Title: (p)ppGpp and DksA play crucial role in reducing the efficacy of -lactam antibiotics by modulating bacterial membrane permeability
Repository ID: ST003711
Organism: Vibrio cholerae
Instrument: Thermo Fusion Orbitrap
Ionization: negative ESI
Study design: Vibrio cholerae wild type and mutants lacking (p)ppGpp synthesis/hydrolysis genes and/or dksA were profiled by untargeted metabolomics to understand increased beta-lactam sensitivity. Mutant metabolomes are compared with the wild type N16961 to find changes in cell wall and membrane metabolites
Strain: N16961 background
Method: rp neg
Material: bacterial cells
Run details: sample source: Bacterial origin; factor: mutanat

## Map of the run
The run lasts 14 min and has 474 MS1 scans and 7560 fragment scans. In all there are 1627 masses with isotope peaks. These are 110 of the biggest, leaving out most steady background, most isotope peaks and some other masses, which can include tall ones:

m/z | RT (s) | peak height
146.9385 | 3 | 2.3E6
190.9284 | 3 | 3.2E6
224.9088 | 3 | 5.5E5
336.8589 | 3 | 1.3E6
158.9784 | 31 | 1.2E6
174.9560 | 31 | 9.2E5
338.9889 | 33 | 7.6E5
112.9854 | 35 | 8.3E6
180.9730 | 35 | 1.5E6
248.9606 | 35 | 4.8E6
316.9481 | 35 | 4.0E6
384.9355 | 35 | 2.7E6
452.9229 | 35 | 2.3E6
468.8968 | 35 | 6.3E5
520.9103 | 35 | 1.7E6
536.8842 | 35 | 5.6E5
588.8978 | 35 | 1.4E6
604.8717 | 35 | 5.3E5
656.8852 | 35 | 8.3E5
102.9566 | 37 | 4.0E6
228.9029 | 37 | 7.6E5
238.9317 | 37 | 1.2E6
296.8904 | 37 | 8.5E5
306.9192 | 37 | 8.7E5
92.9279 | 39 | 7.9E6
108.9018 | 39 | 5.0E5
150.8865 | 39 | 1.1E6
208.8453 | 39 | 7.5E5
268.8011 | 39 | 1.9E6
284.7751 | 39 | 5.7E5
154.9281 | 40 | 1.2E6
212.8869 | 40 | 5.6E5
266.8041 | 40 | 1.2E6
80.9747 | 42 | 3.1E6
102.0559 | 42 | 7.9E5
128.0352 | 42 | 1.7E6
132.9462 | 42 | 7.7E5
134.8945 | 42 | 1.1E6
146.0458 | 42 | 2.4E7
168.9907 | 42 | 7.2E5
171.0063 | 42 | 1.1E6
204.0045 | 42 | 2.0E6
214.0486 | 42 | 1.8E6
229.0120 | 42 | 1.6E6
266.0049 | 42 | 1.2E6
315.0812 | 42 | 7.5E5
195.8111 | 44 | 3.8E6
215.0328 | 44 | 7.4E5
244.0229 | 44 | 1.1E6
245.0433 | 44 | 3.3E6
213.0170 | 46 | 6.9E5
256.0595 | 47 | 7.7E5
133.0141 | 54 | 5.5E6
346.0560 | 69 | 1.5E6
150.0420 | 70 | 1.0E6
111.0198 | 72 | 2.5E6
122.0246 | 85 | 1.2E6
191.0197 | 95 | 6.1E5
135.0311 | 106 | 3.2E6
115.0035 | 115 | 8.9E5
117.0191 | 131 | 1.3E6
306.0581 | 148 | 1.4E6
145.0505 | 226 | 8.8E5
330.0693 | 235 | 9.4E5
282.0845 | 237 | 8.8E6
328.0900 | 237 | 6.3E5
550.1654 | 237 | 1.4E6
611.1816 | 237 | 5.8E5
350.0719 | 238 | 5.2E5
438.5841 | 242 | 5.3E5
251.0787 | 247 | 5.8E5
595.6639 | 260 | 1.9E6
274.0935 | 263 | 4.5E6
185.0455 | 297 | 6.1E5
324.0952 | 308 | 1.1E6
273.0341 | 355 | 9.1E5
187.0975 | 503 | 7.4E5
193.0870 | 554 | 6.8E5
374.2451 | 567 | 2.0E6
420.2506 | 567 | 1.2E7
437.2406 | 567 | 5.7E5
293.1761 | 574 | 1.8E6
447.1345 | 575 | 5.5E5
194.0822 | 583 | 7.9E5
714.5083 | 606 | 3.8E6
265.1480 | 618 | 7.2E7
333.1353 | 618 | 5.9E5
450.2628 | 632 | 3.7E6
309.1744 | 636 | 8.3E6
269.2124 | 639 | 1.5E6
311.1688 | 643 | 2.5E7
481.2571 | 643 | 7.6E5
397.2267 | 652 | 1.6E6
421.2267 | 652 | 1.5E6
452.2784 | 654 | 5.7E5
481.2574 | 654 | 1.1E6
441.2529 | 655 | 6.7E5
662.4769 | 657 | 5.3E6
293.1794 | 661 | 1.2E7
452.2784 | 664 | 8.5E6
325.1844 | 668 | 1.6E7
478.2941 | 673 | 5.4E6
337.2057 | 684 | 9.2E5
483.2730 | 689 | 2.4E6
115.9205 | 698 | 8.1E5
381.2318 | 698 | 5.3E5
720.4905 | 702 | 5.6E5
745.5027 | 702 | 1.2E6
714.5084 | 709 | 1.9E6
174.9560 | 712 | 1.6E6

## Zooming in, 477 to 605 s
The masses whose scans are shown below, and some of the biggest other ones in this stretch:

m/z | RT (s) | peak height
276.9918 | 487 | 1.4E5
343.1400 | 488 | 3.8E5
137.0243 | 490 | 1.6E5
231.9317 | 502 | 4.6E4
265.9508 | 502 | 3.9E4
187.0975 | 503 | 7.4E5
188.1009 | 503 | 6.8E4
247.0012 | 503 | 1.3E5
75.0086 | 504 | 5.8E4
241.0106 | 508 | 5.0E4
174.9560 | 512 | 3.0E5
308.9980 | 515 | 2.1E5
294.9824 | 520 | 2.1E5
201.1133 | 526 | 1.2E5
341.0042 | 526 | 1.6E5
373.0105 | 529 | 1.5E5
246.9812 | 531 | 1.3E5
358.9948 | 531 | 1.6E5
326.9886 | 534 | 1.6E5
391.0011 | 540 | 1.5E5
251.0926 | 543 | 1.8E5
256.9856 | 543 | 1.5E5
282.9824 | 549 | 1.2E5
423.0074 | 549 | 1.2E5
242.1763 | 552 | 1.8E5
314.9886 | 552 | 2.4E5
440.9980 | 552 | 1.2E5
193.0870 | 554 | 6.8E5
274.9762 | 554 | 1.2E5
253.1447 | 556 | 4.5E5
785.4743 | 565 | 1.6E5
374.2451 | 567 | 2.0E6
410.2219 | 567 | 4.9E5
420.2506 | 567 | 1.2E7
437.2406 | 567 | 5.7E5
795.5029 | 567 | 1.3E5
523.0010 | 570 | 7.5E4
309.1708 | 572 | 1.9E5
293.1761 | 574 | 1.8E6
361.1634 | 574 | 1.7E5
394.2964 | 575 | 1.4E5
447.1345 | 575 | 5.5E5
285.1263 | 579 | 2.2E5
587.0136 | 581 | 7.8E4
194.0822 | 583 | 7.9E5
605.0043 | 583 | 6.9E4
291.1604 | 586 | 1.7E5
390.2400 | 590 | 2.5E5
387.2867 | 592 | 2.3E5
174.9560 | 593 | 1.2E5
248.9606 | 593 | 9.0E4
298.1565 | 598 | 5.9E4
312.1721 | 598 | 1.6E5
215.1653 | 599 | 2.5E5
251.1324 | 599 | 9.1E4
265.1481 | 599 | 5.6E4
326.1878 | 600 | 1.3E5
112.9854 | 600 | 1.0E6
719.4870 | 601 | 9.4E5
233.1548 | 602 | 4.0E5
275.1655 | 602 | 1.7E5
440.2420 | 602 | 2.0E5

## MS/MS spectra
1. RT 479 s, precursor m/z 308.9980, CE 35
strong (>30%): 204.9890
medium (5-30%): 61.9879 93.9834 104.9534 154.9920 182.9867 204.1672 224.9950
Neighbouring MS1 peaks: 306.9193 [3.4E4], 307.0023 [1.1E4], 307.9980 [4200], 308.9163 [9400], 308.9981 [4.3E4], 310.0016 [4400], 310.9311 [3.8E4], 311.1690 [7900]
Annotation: Ion formula C7H5F7NaO4-; adduct and structure open. Another ion of the same compound would help confirm this.
Peak assignments:
224.9950 C6H3F5NaO2- loss of CH2F2O2
182.9867 C6F5O-

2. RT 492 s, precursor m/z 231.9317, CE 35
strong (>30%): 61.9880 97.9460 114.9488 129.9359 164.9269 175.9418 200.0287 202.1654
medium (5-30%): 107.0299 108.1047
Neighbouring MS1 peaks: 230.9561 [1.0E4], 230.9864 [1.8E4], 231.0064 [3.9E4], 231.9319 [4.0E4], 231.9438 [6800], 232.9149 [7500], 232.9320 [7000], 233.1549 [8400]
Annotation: Reads as inorganic or metal-containing ion.

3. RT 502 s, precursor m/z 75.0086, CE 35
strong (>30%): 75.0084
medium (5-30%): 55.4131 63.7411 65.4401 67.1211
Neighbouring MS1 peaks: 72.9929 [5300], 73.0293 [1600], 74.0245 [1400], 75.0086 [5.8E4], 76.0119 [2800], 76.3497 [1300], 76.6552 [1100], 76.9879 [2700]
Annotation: Best ion formula, uncertain: C2H3O3-. This scan alone may not settle the call.

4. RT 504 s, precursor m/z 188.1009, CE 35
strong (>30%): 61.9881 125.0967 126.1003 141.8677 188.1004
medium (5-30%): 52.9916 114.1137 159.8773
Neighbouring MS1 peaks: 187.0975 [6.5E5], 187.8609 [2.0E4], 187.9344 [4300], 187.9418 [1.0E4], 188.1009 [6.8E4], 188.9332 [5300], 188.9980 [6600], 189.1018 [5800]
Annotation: Ion formula C9H15O4-; adduct and structure open. What was isolated is the M+1 isotope of that ion.

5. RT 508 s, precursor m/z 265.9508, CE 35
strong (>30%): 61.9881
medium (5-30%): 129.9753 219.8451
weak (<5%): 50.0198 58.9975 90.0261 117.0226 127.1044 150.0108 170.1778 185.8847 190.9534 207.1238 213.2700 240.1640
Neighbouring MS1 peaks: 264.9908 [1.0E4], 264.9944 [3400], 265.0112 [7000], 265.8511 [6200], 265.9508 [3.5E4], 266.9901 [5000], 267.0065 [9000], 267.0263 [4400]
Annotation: Probably not a sample metabolite as such: salt cluster ion, C3H3NO9Na3-.

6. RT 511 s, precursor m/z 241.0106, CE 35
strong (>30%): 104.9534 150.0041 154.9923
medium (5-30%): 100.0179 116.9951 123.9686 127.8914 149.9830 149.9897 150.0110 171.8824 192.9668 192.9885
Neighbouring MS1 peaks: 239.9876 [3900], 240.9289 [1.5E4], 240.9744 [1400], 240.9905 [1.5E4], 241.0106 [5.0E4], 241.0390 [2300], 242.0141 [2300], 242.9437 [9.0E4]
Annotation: Best ion formula, uncertain: C6H4F7O2-. This scan alone may not settle the call. Much of the strong signal is not assigned to this ion.

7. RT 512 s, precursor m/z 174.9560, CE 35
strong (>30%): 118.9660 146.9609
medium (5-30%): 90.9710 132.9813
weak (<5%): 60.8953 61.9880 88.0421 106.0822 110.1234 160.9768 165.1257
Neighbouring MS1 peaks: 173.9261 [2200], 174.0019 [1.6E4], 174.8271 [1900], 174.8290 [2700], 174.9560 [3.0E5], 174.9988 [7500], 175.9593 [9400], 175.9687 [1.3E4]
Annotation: Probably not a sample metabolite as such: calcium adduct ion, CaC3H3O6-.

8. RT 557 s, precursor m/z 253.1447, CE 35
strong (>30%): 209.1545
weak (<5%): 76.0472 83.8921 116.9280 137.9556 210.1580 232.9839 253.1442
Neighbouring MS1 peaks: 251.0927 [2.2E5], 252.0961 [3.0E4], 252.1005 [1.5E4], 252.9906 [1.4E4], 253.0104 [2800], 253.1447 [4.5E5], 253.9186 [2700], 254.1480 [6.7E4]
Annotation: C14H21O4-; most likely C14H22O4 as [M-H]-. No structure assigned.
Ranked candidates for C14H22O4 [M-H]-:
15% C=C1C(=O)OC(CCCCCCCC)C1C(=O)O
85% something else
Peak assignments:
253.1442 C14H21O4- precursor
209.1545 C13H21O2- loss of CO2

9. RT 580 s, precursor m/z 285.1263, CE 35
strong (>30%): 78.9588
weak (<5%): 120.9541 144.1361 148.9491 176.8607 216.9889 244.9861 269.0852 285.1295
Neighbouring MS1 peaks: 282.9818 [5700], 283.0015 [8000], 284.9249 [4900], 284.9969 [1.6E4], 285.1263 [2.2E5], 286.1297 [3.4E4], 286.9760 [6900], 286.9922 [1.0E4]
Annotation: C14H22O4P-; most likely C14H23O4P as [M-H]-. No structure assigned.
Ranked candidates for C14H23O4P [M-H]-:
12% (4-octylphenyl) dihydrogen phosphate, CCCCCCCCc1ccc(OP(=O)(O)O)cc1
6% (2,4-ditert-butylphenyl) dihydrogen phosphate, CC(C)(C)c1ccc(OP(=O)(O)O)c(C(C)(C)C)c1
82% something else
Peak assignments:
78.9588 O3P-

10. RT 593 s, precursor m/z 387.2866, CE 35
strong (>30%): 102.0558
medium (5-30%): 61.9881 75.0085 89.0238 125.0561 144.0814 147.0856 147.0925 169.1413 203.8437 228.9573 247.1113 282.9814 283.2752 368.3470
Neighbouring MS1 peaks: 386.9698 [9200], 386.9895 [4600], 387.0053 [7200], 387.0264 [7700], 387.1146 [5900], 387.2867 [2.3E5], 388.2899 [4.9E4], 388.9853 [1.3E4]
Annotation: Ion formula C20H39N2O5-; adduct and structure open.
Ranked candidates for C19H38N2O3 [M+HCOO]-:
17% Lauramidopropyl betaine, CCCCCCCCCCCC(=O)NCCC[N+](C)(C)CC(=O)[O-]
83% something else
Peak assignments:
283.2752 C17H35N2O-
147.0925 C9H11N2-
144.0814 C10H10N-
125.0561 C2H9N2O4-
102.0558 C4H8NO2-
89.0238 C3H5O3-
75.0085 C2H3O3-

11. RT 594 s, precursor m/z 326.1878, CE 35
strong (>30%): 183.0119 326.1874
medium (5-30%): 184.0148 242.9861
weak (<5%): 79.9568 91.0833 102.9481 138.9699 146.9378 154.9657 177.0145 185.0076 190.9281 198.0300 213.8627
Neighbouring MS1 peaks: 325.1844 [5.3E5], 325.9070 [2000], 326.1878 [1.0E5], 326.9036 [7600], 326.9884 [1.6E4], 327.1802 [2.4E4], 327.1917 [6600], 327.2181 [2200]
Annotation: Ion formula C18H29O3S-; adduct and structure open. What was isolated is the M+1 isotope of that ion.

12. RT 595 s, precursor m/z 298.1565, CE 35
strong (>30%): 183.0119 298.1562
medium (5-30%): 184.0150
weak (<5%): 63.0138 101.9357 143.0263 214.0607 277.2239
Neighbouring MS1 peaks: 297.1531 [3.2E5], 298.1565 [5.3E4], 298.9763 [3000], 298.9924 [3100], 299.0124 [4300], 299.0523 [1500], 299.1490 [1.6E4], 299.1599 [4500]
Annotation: C16H25O3S-; most likely C16H26O3S as [M-H]-. No structure assigned. What was isolated is the M+1 isotope of that ion.

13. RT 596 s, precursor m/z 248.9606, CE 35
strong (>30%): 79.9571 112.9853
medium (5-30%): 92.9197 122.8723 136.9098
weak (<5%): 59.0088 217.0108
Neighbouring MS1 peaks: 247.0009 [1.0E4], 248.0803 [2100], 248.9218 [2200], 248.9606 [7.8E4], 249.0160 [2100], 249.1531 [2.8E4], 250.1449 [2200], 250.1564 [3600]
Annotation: Reads as inorganic or metal-containing ion. This scan alone may not settle the call.

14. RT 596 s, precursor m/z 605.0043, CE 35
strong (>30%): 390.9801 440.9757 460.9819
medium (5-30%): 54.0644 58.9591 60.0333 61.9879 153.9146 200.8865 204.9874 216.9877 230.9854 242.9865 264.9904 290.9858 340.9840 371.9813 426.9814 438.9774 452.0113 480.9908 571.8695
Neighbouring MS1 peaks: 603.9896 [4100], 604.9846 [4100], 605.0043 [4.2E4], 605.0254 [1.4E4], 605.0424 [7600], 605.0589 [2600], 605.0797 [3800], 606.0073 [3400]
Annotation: Reads as inorganic or metal-containing ion.

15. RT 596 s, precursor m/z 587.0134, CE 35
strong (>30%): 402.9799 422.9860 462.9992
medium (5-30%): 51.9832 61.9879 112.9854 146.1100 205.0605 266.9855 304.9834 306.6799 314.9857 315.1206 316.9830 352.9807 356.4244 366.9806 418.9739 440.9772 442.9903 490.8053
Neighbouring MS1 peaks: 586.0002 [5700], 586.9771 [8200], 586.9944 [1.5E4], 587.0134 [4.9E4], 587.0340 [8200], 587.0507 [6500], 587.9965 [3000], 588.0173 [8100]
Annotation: Reads as inorganic or metal-containing ion.

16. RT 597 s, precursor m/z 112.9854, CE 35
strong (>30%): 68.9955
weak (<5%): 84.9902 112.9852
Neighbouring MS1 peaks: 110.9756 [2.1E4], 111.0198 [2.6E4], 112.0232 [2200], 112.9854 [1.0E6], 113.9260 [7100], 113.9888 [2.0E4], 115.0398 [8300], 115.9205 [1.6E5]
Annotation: Likely Trifluoroacetic acid, O=C(O)C(F)(F)F (C2HF3O2, [M-H]-). Class: Carboxylic acids and derivatives.
Ranked candidates for C2HF3O2 [M-H]-:
81% Trifluoroacetic acid, O=C(O)C(F)(F)F
19% something else
Peak assignments:
112.9852 C2F3O2- precursor
68.9955 CF3- loss of CO2

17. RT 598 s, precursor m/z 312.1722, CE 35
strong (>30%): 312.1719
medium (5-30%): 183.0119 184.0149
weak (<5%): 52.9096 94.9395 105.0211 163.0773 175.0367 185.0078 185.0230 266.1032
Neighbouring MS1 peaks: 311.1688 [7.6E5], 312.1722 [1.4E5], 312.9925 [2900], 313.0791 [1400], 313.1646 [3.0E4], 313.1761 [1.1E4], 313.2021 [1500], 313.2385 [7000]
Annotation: C17H27O3S-; most likely C17H28O3S as [M-H]-. No structure assigned. What was isolated is the M+1 isotope of that ion.

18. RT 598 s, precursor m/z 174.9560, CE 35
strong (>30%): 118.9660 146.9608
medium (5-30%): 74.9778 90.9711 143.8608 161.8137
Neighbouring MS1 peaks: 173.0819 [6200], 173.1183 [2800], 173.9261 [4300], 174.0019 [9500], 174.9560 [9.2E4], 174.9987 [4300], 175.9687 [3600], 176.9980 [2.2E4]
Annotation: Probably not a sample metabolite as such: calcium adduct ion, CaC3H3O6-.

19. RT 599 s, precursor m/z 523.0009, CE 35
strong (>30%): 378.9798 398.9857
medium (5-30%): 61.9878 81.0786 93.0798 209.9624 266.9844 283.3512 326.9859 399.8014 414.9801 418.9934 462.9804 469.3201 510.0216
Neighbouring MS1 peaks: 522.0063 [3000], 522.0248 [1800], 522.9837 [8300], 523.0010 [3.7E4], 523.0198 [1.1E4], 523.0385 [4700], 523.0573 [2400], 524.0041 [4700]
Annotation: Reads as inorganic or metal-containing ion.

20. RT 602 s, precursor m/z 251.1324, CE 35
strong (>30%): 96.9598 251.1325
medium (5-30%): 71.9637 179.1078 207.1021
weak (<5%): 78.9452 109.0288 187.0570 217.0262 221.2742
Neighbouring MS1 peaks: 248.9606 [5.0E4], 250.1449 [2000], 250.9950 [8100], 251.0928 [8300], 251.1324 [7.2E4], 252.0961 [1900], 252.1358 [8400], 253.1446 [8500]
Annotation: C11H23O4S-; most likely C11H24O4S as [M-H]-. No structure assigned.
Ranked candidates for C11H24O4S [M-H]-:
19% undecyl hydrogen sulfate, CCCCCCCCCCCOS(=O)(=O)O
4% 2-methyldecyl hydrogen sulfate, CCCCCCCCC(C)COS(=O)(=O)O
4% 8-methyldecyl hydrogen sulfate, CCC(C)CCCCCCCOS(=O)(=O)O
73% something else
Peak assignments:
251.1325 C11H23O4S- precursor
179.1078 C11H15O2-
109.0288 C6H5O2-
96.9598 HO4S-

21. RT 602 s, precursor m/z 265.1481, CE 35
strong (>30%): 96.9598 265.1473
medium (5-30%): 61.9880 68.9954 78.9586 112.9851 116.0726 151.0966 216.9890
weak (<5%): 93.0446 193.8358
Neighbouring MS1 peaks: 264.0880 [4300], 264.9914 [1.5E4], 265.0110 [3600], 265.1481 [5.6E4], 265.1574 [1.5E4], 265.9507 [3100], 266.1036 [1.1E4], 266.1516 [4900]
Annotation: Ion formula C12H25O4S-; adduct and structure open.
Peak assignments:
265.1473 C12H25O4S- precursor
151.0966 C6H15O4-
96.9598 HO4S-

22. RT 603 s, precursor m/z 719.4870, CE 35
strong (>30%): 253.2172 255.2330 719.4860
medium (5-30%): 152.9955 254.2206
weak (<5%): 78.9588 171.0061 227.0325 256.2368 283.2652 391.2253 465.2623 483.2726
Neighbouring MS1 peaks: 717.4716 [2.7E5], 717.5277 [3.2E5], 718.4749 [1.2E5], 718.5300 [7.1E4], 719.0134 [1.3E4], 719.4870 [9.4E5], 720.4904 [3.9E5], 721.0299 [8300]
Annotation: phosphatidylglycerol (or its isomer BMP); PG 16:0_16:1; C38H73O10P; [M-H]-.
Peak assignments:
719.4860 C38H72O10P- precursor
255.2330 C16H31O2-
253.2172 C16H29O2-
152.9955 C3H6O5P-

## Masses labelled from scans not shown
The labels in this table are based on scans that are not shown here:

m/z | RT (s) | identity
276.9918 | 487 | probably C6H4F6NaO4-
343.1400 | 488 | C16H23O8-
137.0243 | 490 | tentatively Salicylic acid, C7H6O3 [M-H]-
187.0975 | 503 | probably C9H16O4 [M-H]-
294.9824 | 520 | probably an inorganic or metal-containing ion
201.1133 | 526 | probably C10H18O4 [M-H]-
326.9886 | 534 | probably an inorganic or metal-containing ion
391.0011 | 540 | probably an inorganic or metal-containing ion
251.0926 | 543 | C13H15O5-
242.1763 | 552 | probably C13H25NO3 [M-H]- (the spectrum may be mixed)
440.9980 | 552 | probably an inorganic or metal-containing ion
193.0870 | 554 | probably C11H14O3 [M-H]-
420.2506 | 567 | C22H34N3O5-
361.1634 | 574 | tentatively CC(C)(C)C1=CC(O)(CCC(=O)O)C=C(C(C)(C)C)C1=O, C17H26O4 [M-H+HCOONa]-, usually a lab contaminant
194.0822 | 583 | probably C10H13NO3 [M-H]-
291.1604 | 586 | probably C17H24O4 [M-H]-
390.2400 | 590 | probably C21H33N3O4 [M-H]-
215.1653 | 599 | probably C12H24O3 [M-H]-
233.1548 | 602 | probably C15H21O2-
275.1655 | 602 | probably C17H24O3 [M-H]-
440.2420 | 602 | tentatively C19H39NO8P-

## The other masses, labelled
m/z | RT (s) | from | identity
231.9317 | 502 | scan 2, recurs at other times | probably an inorganic or metal-containing ion (perhaps background, or a peak's tail)
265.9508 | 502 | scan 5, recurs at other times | probably a salt cluster ion (perhaps background, or a peak's tail)
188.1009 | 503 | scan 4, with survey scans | probably an isotope peak of 187.0975
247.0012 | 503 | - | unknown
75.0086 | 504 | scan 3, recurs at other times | tentatively C2H3O3- (perhaps background, or a peak's tail)
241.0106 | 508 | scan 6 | tentatively C6H4F7O2- (the spectrum may be mixed)
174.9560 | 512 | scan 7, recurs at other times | probably a calcium adduct ion (perhaps background, or a peak's tail)
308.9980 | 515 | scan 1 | probably C7H5F7NaO4-
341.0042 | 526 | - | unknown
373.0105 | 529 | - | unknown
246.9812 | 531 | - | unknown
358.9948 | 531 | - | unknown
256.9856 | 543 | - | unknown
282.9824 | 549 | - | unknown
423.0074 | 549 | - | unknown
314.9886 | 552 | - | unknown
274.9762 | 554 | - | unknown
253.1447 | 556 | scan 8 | probably C14H22O4 [M-H]-
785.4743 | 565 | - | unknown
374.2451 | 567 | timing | probably [M-H]- of the molecule that gives 420.2506 (C21H33N3O3)
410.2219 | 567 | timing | probably [M+Cl]- of the molecule that gives 420.2506 (C21H33N3O3)
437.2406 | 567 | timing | probably [M+NO3]- of the molecule that gives 420.2506 (C21H33N3O3)
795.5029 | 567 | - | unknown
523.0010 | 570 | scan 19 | probably an inorganic or metal-containing ion
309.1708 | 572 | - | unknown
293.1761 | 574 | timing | probably [M-H]- of the molecule that gives 361.1634 (tentatively CC(C)(C)C1=CC(O)(CCC(=O)O)C=C(C(C)(C)C)C1=O), usually a lab contaminant
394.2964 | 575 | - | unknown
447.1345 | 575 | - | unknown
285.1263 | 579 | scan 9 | probably C14H23O4P [M-H]-
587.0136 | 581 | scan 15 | probably an inorganic or metal-containing ion
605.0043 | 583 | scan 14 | probably an inorganic or metal-containing ion
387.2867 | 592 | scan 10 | C20H39N2O5-
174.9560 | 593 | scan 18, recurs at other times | probably a calcium adduct ion (perhaps background, or a peak's tail)
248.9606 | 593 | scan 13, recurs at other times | probably an inorganic or metal-containing ion (perhaps background, or a peak's tail)
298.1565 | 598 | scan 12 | perhaps an isotope peak of C16H25O3S-
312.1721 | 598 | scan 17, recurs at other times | perhaps an isotope peak of C17H27O3S- (perhaps background, or a peak's tail)
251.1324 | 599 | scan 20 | probably C11H24O4S [M-H]-
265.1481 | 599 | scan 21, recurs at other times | C12H25O4S- (perhaps background, or a peak's tail)
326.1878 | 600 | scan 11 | perhaps an isotope peak of C18H29O3S-
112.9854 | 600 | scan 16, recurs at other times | likely Trifluoroacetic acid, C2HF3O2 [M-H]-, usually a lab contaminant (perhaps background, or a peak's tail)
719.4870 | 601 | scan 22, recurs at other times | PG 16:0_16:1 or its isomer BMP, C38H73O10P [M-H]- (perhaps background, or a peak's tail)

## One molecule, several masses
- At 567 s, 4 masses probably come from one molecule, C21H33N3O3: 420.2506 [M+HCOO]-, 374.2451 [M-H]-, 410.2219 [M+Cl]- and 437.2406 [M+NO3]-.
- At 574 s, 2 masses probably come from one molecule, tentatively CC(C)(C)C1=CC(O)(CCC(=O)O)C=C(C(C)(C)C)C1=O (C17H26O4), usually a lab contaminant: 361.1634 [M-H+HCOONa]- and 293.1761 [M-H]-.